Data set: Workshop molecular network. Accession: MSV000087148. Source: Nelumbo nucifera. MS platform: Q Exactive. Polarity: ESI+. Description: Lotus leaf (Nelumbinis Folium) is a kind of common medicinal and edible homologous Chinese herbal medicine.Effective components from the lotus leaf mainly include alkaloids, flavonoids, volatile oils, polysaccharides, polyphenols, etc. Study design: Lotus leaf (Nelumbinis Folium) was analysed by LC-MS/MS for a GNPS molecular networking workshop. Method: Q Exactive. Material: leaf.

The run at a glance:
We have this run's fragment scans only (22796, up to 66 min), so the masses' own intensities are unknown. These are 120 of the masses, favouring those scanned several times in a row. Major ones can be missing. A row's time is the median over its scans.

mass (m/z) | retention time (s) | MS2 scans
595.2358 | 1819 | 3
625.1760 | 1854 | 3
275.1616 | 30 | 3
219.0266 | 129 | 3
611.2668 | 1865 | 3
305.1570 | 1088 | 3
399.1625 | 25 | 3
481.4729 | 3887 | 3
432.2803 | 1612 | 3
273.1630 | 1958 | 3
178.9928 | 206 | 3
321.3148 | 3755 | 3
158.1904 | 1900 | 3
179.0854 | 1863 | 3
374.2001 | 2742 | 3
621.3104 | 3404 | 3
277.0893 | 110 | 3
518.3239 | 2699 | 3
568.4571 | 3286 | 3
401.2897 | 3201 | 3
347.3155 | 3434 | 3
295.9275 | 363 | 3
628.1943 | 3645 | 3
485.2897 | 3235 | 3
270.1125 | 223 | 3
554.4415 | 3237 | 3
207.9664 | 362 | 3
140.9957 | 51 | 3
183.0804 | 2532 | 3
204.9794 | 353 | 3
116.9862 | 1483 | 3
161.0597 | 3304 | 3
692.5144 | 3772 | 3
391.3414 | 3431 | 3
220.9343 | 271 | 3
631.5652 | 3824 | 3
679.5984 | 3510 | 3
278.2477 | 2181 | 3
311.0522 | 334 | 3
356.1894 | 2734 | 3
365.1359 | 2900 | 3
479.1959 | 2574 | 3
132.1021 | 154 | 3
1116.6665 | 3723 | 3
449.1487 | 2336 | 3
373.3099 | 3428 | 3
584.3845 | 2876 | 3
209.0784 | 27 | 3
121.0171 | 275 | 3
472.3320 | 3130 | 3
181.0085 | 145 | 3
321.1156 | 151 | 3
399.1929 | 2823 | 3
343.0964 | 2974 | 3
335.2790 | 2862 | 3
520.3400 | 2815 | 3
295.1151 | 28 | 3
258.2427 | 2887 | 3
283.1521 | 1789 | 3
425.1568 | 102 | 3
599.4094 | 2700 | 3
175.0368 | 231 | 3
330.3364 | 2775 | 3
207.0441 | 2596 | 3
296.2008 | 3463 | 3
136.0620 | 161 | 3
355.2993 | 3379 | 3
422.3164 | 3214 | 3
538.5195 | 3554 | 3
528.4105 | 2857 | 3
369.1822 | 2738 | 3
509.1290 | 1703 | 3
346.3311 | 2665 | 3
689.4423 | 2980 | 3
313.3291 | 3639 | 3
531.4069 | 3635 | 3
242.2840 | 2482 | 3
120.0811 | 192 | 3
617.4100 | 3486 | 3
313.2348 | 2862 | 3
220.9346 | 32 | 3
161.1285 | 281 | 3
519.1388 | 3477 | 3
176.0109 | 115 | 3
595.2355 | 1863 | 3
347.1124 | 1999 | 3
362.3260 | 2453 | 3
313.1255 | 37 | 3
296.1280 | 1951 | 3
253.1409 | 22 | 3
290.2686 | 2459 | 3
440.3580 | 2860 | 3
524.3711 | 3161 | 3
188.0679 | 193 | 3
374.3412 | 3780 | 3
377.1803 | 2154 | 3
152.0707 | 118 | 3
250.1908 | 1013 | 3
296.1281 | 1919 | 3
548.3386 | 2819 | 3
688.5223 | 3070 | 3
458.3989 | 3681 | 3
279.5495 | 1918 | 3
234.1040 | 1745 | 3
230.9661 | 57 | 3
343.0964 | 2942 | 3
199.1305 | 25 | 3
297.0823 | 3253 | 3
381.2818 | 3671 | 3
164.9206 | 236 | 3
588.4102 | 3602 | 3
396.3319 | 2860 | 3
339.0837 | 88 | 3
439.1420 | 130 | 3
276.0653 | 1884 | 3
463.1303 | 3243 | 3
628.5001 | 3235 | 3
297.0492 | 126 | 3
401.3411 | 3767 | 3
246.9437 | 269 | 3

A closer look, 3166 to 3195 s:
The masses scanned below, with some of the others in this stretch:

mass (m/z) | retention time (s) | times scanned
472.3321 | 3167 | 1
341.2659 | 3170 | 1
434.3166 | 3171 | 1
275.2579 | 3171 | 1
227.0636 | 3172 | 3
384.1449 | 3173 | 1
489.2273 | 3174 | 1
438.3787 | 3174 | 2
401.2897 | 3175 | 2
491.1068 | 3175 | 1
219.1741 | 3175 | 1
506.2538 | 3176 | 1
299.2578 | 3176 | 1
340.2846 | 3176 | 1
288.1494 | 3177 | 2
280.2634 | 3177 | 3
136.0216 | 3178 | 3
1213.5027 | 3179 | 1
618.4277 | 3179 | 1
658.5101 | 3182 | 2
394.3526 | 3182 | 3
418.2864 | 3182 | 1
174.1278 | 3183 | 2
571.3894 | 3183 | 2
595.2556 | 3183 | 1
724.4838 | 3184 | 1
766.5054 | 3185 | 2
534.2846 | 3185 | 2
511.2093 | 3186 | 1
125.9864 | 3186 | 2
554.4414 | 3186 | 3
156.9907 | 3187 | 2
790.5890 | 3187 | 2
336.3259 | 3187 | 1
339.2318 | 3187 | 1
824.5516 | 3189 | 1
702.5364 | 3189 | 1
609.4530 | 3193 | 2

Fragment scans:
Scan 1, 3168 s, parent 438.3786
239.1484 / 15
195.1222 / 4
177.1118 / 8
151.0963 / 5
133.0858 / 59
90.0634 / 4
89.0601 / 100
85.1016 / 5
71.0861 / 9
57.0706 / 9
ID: C23H52NO6+; most likely C23H48O6 as [M+NH4]+. No structure assigned. Estimated probability 0.87. Class: Organooxygen compounds.
Candidates for C23H48O6 [M+NH4]+, with the chance of each:
  13% 2-[2-[2-[2-(2-tridecoxyethoxy)ethoxy]ethoxy]ethoxy]ethanol, CCCCCCCCCCCCCOCCOCCOCCOCCOCCO
  8% CCCCCCCCCCCC(C)OCCOCCOCCOCCOCCO (in silico)
  3% CCCCCCCC(CCCCC)OCCOCCOCCOCCOCCO
  76% not listed
Assigned peaks:
  57.0706: C4H9+
  71.0861: C5H11+
  85.1016: C6H13+
  151.0963: C6H15O4+
  195.1222: C8H19O5+
  239.1484: C10H23O6+

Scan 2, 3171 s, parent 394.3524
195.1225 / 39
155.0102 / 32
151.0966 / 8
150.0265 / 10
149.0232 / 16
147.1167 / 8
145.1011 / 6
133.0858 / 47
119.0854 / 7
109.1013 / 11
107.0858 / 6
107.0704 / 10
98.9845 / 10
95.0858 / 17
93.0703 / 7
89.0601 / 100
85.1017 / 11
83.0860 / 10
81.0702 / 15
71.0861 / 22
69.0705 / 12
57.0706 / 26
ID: Tentative composition C21H48NO5+. Estimated probability 0.67.
Candidates for C21H44O5 [M+NH4]+, with the chance of each:
  14% 2-[2-[2-(2-tridecoxyethoxy)ethoxy]ethoxy]ethanol, CCCCCCCCCCCCCOCCOCCOCCOCCO
  4% 2-[2-[2-(2-tridecan-7-yloxyethoxy)ethoxy]ethoxy]ethanol, CCCCCCC(CCCCCC)OCCOCCOCCOCCO
  4% CCCCCCCCCCCC(C)OCCOCCOCCOCCO (in silico)
  78% not listed
Assigned peaks:
  57.0706: C4H9+
  69.0705: C5H9+
  71.0861: C5H11+
  81.0702: C6H9+
  83.0860: C6H11+
  85.1017: C6H13+
  93.0703: C7H9+
  95.0858: C7H11+
  107.0704: C4H11O3+
  107.0858: C8H11+
  109.1013: C8H13+
  119.0854: C9H11+
  145.1011: C11H13+
  147.1167: C11H15+
  151.0966: C6H15O4+
  195.1225: C8H19O5+

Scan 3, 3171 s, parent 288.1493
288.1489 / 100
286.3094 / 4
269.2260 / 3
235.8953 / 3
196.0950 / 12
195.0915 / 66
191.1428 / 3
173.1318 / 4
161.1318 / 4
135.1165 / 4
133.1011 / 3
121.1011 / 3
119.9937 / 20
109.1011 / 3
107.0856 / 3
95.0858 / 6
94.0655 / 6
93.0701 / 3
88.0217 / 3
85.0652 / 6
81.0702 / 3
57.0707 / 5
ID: [M+H]+ of C19H17N3; a weak lead is Triphenylguanidine, c1ccc(N=C(Nc2ccccc2)Nc2ccccc2)cc1 or something close to it. Estimated probability 0.52.
Candidates for C19H17N3 [M+H]+, with the chance of each:
  12% Triphenylguanidine, c1ccc(N=C(Nc2ccccc2)Nc2ccccc2)cc1
  6% C.I. Basic Red 9, N=C1C=CC(=C(c2ccc(N)cc2)c2ccc(N)cc2)C=C1
  82% not listed
Assigned peaks:
  57.0707: C4H9+
  81.0702: C6H9+
  93.0701: C7H9+
  94.0655: C6H8N+
  95.0858: C7H11+
  107.0856: C8H11+
  121.1011: C9H13+
  133.1011: C10H13+
  195.0915: C13H11N2+
  288.1489: C19H18N3+ (precursor)

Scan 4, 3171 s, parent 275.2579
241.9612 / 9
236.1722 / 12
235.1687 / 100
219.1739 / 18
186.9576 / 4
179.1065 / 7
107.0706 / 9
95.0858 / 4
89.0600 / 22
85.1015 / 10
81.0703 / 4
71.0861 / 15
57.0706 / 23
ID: Ion formula C16H35O3+; adduct and structure open. Much of the strong signal is not assigned to this ion.

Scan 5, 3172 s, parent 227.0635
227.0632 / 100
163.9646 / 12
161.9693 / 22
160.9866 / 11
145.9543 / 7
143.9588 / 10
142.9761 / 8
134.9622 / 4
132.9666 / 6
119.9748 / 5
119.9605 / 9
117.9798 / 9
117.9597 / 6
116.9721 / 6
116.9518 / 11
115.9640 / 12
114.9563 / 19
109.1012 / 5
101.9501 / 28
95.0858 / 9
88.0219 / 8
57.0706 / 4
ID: Unassigned.

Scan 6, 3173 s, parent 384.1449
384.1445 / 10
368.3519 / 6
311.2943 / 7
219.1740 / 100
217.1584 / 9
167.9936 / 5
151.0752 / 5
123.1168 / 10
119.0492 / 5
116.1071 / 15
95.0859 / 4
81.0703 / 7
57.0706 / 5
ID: Formula candidates: C22H26NOS2+ 0.35. By mass alone: 123.1168 C9H15+, 116.1071 C6H14NO+, 81.0703 C6H9+.

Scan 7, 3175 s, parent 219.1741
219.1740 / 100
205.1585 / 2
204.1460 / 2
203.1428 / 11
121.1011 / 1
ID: C15H23O+; most likely C15H22O as [M+H]+. No structure assigned. Estimated probability 0.72.
Candidates for C15H22O [M+H]+, with the chance of each:
  14% 2,2,3,4,5,6,7-heptamethyl-4H-1-benzofuran, CC1=C2OC(C)(C)C(C)=C2C(C)C(C)=C1C
  10% C=C(C)C1(CCC=C=O)CCC(C)=CC1C
  9% 3,4,4a,8,8-pentamethyl-6,7-dihydro-5H-naphthalen-2-one, CC1=C(C)C2(C)CCCC(C)(C)C2=CC1=O
  67% not listed
Assigned peaks:
  121.1011: C9H13+
  203.1428: C14H19O+
  205.1585: C14H21O+
  219.1740: C15H23O+ (precursor)

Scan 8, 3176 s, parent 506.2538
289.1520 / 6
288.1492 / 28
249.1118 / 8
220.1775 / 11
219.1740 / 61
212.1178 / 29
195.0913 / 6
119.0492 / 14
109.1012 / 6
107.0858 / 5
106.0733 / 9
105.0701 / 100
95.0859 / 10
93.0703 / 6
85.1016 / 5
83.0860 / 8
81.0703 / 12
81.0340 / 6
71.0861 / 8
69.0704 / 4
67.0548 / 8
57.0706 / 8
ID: By mass alone: 109.1012 C8H13+, 107.0858 C8H11+, 105.0701 C8H9+, 95.0859 C7H11+, 93.0703 C7H9+, 85.1016 C6H13+, 83.0860 C6H11+, 81.0703 C6H9+, 81.0340 C5H5O+, 71.0861 C5H11+.

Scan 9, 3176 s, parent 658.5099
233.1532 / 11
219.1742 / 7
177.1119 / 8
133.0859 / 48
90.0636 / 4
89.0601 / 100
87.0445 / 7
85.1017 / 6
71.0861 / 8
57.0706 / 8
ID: [M+NH4]+ of C33H68O11; a weak lead is C13-Alcohol-10-ethoxylate, CCCCCCCCCCCCCOCCOCCOCCOCCOCCOCCOCCOCCOCCOCCO or something close to it. Estimated probability 0.51. Class: Organooxygen compounds.
Assigned peaks:
  57.0706: C4H9+
  71.0861: C5H11+
  85.1017: C6H13+
  87.0445: C4H7O2+
  89.0601: C4H9O2+
  133.0859: C6H13O3+
  177.1119: C8H17O4+
  219.1742: C15H23O+
  233.1532: C15H21O2+

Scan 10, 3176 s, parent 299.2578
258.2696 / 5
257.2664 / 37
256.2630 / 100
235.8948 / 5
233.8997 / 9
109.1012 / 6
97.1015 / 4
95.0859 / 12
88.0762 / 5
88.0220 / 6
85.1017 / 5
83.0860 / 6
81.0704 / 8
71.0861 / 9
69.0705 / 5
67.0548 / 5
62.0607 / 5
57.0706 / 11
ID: By mass alone: 109.1012 C8H13+, 95.0859 C7H11+, 88.0762 C4H10NO+, 85.1017 C6H13+, 83.0860 C6H11+, 81.0704 C6H9+.

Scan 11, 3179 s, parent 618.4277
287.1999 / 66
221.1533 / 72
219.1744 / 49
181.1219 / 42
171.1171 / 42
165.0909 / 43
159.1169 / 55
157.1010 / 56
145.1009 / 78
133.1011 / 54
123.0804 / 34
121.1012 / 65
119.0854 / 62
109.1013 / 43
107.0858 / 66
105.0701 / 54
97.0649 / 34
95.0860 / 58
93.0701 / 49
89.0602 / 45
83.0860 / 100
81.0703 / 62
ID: By mass alone: 171.1171 C13H15+, 159.1169 C12H15+, 157.1010 C12H13+, 145.1009 C11H13+, 133.1011 C10H13+, 123.0804 C8H11O+, 121.1012 C9H13+, 119.0854 C9H11+, 109.1013 C8H13+, 107.0858 C8H11+, 105.0701 C8H9+, 97.0649 C6H9O+, 95.0860 C7H11+, 93.0701 C7H9+, 89.0602 C4H9O2+, 83.0860 C6H11+, 81.0703 C6H9+. Commonly read as 89.0602 (polyethylene glycol unit), though other structures fit.

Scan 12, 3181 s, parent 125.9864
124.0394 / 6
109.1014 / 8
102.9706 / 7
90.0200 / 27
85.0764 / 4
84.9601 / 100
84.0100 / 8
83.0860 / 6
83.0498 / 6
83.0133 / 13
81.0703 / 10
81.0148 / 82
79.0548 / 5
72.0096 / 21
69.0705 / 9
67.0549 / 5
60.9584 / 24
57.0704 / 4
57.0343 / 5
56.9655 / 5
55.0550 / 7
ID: Unassigned.

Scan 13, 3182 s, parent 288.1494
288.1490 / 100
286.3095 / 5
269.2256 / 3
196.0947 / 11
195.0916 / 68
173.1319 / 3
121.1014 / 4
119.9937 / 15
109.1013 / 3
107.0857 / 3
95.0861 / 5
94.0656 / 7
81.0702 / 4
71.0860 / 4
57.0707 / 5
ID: [M+H]+ of C19H17N3; a weak lead is Triphenylguanidine, c1ccc(N=C(Nc2ccccc2)Nc2ccccc2)cc1 or something close to it. Estimated probability 0.53.
Candidates for C19H17N3 [M+H]+, with the chance of each:
  12% Triphenylguanidine, c1ccc(N=C(Nc2ccccc2)Nc2ccccc2)cc1
  6% C.I. Basic Red 9, N=C1C=CC(=C(c2ccc(N)cc2)c2ccc(N)cc2)C=C1
  82% not listed
Assigned peaks:
  57.0707: C4H9+
  71.0860: C5H11+
  81.0702: C6H9+
  94.0656: C6H8N+
  95.0861: C7H11+
  107.0857: C8H11+
  121.1014: C9H13+
  195.0916: C13H11N2+
  288.1490: C19H18N3+ (precursor)

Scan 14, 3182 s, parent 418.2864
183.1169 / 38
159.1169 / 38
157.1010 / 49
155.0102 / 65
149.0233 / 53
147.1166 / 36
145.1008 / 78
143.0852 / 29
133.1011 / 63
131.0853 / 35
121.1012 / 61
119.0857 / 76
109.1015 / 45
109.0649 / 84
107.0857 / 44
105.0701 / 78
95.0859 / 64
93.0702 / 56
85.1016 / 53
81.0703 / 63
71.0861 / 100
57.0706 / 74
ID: By mass alone: 159.1169 C12H15+, 157.1010 C12H13+, 147.1166 C11H15+, 145.1008 C11H13+, 143.0852 C11H11+, 133.1011 C10H13+, 131.0853 C10H11+, 121.1012 C9H13+, 119.0857 C9H11+, 109.1015 C8H13+, 109.0649 C7H9O+, 107.0857 C8H11+, 105.0701 C8H9+, 95.0859 C7H11+, 93.0702 C7H9+, 85.1016 C6H13+, 81.0703 C6H9+.

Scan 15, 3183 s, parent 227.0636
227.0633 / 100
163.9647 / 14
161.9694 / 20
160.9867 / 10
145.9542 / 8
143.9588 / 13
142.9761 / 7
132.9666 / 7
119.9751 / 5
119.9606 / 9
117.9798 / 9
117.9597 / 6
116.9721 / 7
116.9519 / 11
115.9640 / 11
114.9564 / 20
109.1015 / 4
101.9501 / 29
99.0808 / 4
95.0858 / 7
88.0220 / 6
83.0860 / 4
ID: Unassigned.

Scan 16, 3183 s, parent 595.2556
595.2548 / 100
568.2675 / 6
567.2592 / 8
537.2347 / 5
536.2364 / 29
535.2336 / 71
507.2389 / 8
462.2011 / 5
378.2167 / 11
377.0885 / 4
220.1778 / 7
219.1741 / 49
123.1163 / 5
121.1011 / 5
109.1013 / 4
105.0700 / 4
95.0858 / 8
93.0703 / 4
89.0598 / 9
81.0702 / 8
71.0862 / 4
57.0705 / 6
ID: By mass alone: 121.1011 C9H13+, 109.1013 C8H13+, 105.0700 C8H9+, 95.0858 C7H11+, 93.0703 C7H9+, 89.0598 C4H9O2+, 81.0702 C6H9+.

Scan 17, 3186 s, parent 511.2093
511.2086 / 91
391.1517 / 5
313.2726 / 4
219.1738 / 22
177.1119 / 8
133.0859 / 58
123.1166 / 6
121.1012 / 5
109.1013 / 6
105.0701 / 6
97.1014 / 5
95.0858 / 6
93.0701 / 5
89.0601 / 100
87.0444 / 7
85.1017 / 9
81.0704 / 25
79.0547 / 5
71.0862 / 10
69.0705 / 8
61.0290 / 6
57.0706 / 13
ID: Formula candidates: C25H36O9P+ 0.57. The first would be C25H35O9P as [M+H]+. Under C25H36O9P+: fragment formulas: 391.1517 C17H28O8P+, 219.1738 C15H23O+, 177.1119 C8H17O4+, 133.0859 C6H13O3+, 123.1166 C9H15+, 121.1012 C9H13+, 109.1013 C8H13+, 105.0701 C8H9+, 97.1014 C7H13+, 95.0858 C7H11+, 93.0701 C7H9+, 89.0601 C4H9O2+, 87.0444 C4H7O2+, 85.1017 C6H13+, 81.0704 C6H9+, 79.0547 C6H7+, 71.0862 C5H11+, 69.0705 C5H9+, 61.0290 C2H5O2+, 57.0706 C4H9+.

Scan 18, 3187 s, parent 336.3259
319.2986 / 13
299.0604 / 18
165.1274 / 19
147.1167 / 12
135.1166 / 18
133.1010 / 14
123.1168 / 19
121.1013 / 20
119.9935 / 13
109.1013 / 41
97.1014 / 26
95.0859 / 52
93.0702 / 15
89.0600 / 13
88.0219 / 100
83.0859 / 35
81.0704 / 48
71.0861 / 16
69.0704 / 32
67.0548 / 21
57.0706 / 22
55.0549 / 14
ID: Ion formula C22H42NO+; adduct and structure open. Estimated probability 0.97.
Assigned peaks:
  55.0549: C4H7+
  57.0706: C4H9+
  67.0548: C5H7+
  69.0704: C5H9+
  71.0861: C5H11+
  81.0704: C6H9+
  83.0859: C6H11+
  93.0702: C7H9+
  95.0859: C7H11+
  97.1014: C7H13+
  109.1013: C8H13+
  121.1013: C9H13+
  123.1168: C9H15+
  133.1010: C10H13+
  135.1166: C10H15+
  147.1167: C11H15+
  165.1274: C11H17O+

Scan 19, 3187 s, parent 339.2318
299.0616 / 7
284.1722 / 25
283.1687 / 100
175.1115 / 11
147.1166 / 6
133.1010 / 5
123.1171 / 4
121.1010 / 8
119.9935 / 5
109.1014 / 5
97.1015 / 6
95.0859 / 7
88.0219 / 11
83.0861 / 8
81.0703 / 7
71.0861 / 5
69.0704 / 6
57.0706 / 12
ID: Formula candidates: C23H31O2+ 0.75. Under C23H31O2+: peaks explained: 283.1687 C19H23O2+, 175.1115 C12H15O+, 147.1166 C11H15+, 133.1010 C10H13+, 123.1171 C9H15+, 121.1010 C9H13+, 109.1014 C8H13+, 97.1015 C7H13+, 95.0859 C7H11+, 83.0861 C6H11+, 81.0703 C6H9+, 71.0861 C5H11+, 69.0704 C5H9+, 57.0706 C4H9+. Neutral losses: C4H8 to 283.1687.

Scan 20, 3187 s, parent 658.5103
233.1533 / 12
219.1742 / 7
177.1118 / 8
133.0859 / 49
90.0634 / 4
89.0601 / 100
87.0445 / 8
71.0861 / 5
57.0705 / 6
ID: C33H72NO11+; most likely C33H68O11 as [M+NH4]+. No structure assigned. Estimated probability 0.75.
Candidates for C33H68O11 [M+NH4]+, with the chance of each:
  11% C13-Alcohol-10-ethoxylate, CCCCCCCCCCCCCOCCOCCOCCOCCOCCOCCOCCOCCOCCOCCO
  11% CCCCCCCCCCCC(C)OCCOCCOCCOCCOCCOCCOCCOCCOCCOCCO
  5% CC(C)CCCCCCCCCCOCCOCCOCCOCCOCCOCCOCCOCCOCCOCCO
  73% not listed
Assigned peaks:
  57.0705: C4H9+
  71.0861: C5H11+
  87.0445: C4H7O2+
  89.0601: C4H9O2+
  133.0859: C6H13O3+
  177.1118: C8H17O4+
  219.1742: C15H23O+
  233.1533: C15H21O2+

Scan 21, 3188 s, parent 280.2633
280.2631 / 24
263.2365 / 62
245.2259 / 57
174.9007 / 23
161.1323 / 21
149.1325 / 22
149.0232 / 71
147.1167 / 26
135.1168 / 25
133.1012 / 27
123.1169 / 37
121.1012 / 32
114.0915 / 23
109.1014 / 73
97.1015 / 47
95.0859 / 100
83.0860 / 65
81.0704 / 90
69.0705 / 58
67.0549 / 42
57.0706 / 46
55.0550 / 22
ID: Tentatively the lipid FA 18:2 amide (C18H33NO, [M+H]+). Estimated probability 0.66.
Assigned peaks:
  55.0550: C4H7+
  57.0706: C4H9+
  67.0549: C5H7+
  69.0705: C5H9+
  81.0704: C6H9+
  83.0860: C6H11+
  95.0859: C7H11+
  97.1015: C7H13+
  109.1014: C8H13+
  114.0915: C6H12NO+
  121.1012: C9H13+
  123.1169: C9H15+
  133.1012: C10H13+
  135.1168: C10H15+
  147.1167: C11H15+
  149.1325: C11H17+
  245.2259: C18H29+
  263.2365: C18H31O+
  280.2631: C18H34NO+ (precursor)

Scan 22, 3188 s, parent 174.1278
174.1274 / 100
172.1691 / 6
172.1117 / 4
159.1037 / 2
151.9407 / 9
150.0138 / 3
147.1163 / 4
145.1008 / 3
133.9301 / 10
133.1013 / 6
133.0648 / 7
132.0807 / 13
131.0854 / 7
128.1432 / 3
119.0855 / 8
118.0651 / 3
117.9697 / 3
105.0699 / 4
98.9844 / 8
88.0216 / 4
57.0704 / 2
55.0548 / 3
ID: Tentative composition C12H16N+.

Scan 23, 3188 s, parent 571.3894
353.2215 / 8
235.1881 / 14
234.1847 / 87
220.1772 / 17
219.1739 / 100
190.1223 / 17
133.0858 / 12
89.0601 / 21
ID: By mass alone: 133.0858 C6H13O3+, 89.0601 C4H9O2+. Commonly read as 89.0601 (polyethylene glycol unit), though other structures fit.

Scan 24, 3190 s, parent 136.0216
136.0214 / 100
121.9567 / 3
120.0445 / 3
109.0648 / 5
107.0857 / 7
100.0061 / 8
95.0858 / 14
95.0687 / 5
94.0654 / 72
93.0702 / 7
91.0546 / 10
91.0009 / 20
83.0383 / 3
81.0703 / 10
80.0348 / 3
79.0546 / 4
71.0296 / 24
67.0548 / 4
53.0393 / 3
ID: Tentative composition C7H6NS+. The call may need more than this one scan. Much of the strong signal is not assigned to this ion.

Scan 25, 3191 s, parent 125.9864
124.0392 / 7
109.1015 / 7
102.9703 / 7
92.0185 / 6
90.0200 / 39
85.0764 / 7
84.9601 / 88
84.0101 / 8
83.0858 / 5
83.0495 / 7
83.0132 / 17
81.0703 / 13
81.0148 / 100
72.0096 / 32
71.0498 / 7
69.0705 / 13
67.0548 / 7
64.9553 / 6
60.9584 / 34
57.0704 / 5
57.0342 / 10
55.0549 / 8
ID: No confident match or formula.

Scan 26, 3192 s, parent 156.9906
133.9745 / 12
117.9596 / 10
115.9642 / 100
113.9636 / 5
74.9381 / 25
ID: Reads as inorganic or metal-containing ion. Estimated probability 0.80.

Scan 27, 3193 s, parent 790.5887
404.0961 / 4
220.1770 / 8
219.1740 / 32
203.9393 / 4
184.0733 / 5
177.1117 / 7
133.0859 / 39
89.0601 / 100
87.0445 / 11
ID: Tentative composition C39H84NO14+. Estimated probability 0.58.
Candidates for C39H80O14 [M+NH4]+, with the chance of each:
  47% CCCCCCCCCCCCCOCCOCCOCCOCCOCCOCCOCCOCCOCCOCCOCCOCCOCCO
  53% not listed
Assigned peaks:
  87.0445: C4H7O2+
  89.0601: C4H9O2+
  133.0859: C6H13O3+
  177.1117: C8H17O4+
  219.1740: C15H23O+

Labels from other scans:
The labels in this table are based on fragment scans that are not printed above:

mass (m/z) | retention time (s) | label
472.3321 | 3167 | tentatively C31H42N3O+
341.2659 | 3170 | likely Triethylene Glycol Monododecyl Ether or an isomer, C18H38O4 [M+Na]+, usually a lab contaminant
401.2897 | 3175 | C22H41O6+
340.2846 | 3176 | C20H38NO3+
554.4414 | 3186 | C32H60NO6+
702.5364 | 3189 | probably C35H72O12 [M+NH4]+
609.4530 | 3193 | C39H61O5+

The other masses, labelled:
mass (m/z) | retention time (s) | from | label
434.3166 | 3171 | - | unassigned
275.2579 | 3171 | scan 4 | probably C16H35O3+ (the spectrum may be mixed)
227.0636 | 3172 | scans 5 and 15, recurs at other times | unassigned (perhaps background, or a peak's tail)
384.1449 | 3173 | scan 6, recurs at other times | unassigned (perhaps background, or a peak's tail)
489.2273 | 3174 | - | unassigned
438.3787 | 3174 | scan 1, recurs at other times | probably C23H48O6 [M+NH4]+ (perhaps background, or a peak's tail)
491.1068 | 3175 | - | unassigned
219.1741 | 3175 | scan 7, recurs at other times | probably C15H22O [M+H]+ (perhaps background, or a peak's tail)
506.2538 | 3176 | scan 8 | unassigned
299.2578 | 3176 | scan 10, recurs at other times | unassigned (perhaps background, or a peak's tail)
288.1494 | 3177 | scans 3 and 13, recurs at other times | tentatively Triphenylguanidine or an isomer, C19H17N3 [M+H]+, usually a lab contaminant (perhaps background, or a peak's tail)
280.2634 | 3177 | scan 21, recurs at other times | tentatively FA 18:2 amide, C18H33NO [M+H]+ (perhaps background, or a peak's tail)
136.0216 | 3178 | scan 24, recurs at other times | tentatively C7H6NS+ (the spectrum may be mixed) (perhaps background, or a peak's tail)
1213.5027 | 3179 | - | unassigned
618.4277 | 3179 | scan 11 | unassigned
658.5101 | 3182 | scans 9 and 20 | tentatively C13-Alcohol-10-ethoxylate or an isomer, C33H68O11 [M+NH4]+, usually a lab contaminant
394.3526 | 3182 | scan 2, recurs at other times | tentatively C21H48NO5+ (perhaps background, or a peak's tail)
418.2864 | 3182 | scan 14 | unassigned
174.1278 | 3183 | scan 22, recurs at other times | tentatively C12H16N+ (perhaps background, or a peak's tail)
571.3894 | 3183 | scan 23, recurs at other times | unassigned (perhaps background, or a peak's tail)
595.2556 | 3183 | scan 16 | unassigned
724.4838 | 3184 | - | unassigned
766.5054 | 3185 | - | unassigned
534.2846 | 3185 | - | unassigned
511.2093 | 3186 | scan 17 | unassigned
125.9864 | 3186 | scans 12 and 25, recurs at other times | unassigned (perhaps background, or a peak's tail)
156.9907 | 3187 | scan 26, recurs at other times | probably an inorganic or metal-containing ion (perhaps background, or a peak's tail)
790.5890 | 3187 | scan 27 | tentatively C39H84NO14+
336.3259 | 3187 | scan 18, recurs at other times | C22H42NO+ (perhaps background, or a peak's tail)
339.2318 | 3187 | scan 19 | unassigned
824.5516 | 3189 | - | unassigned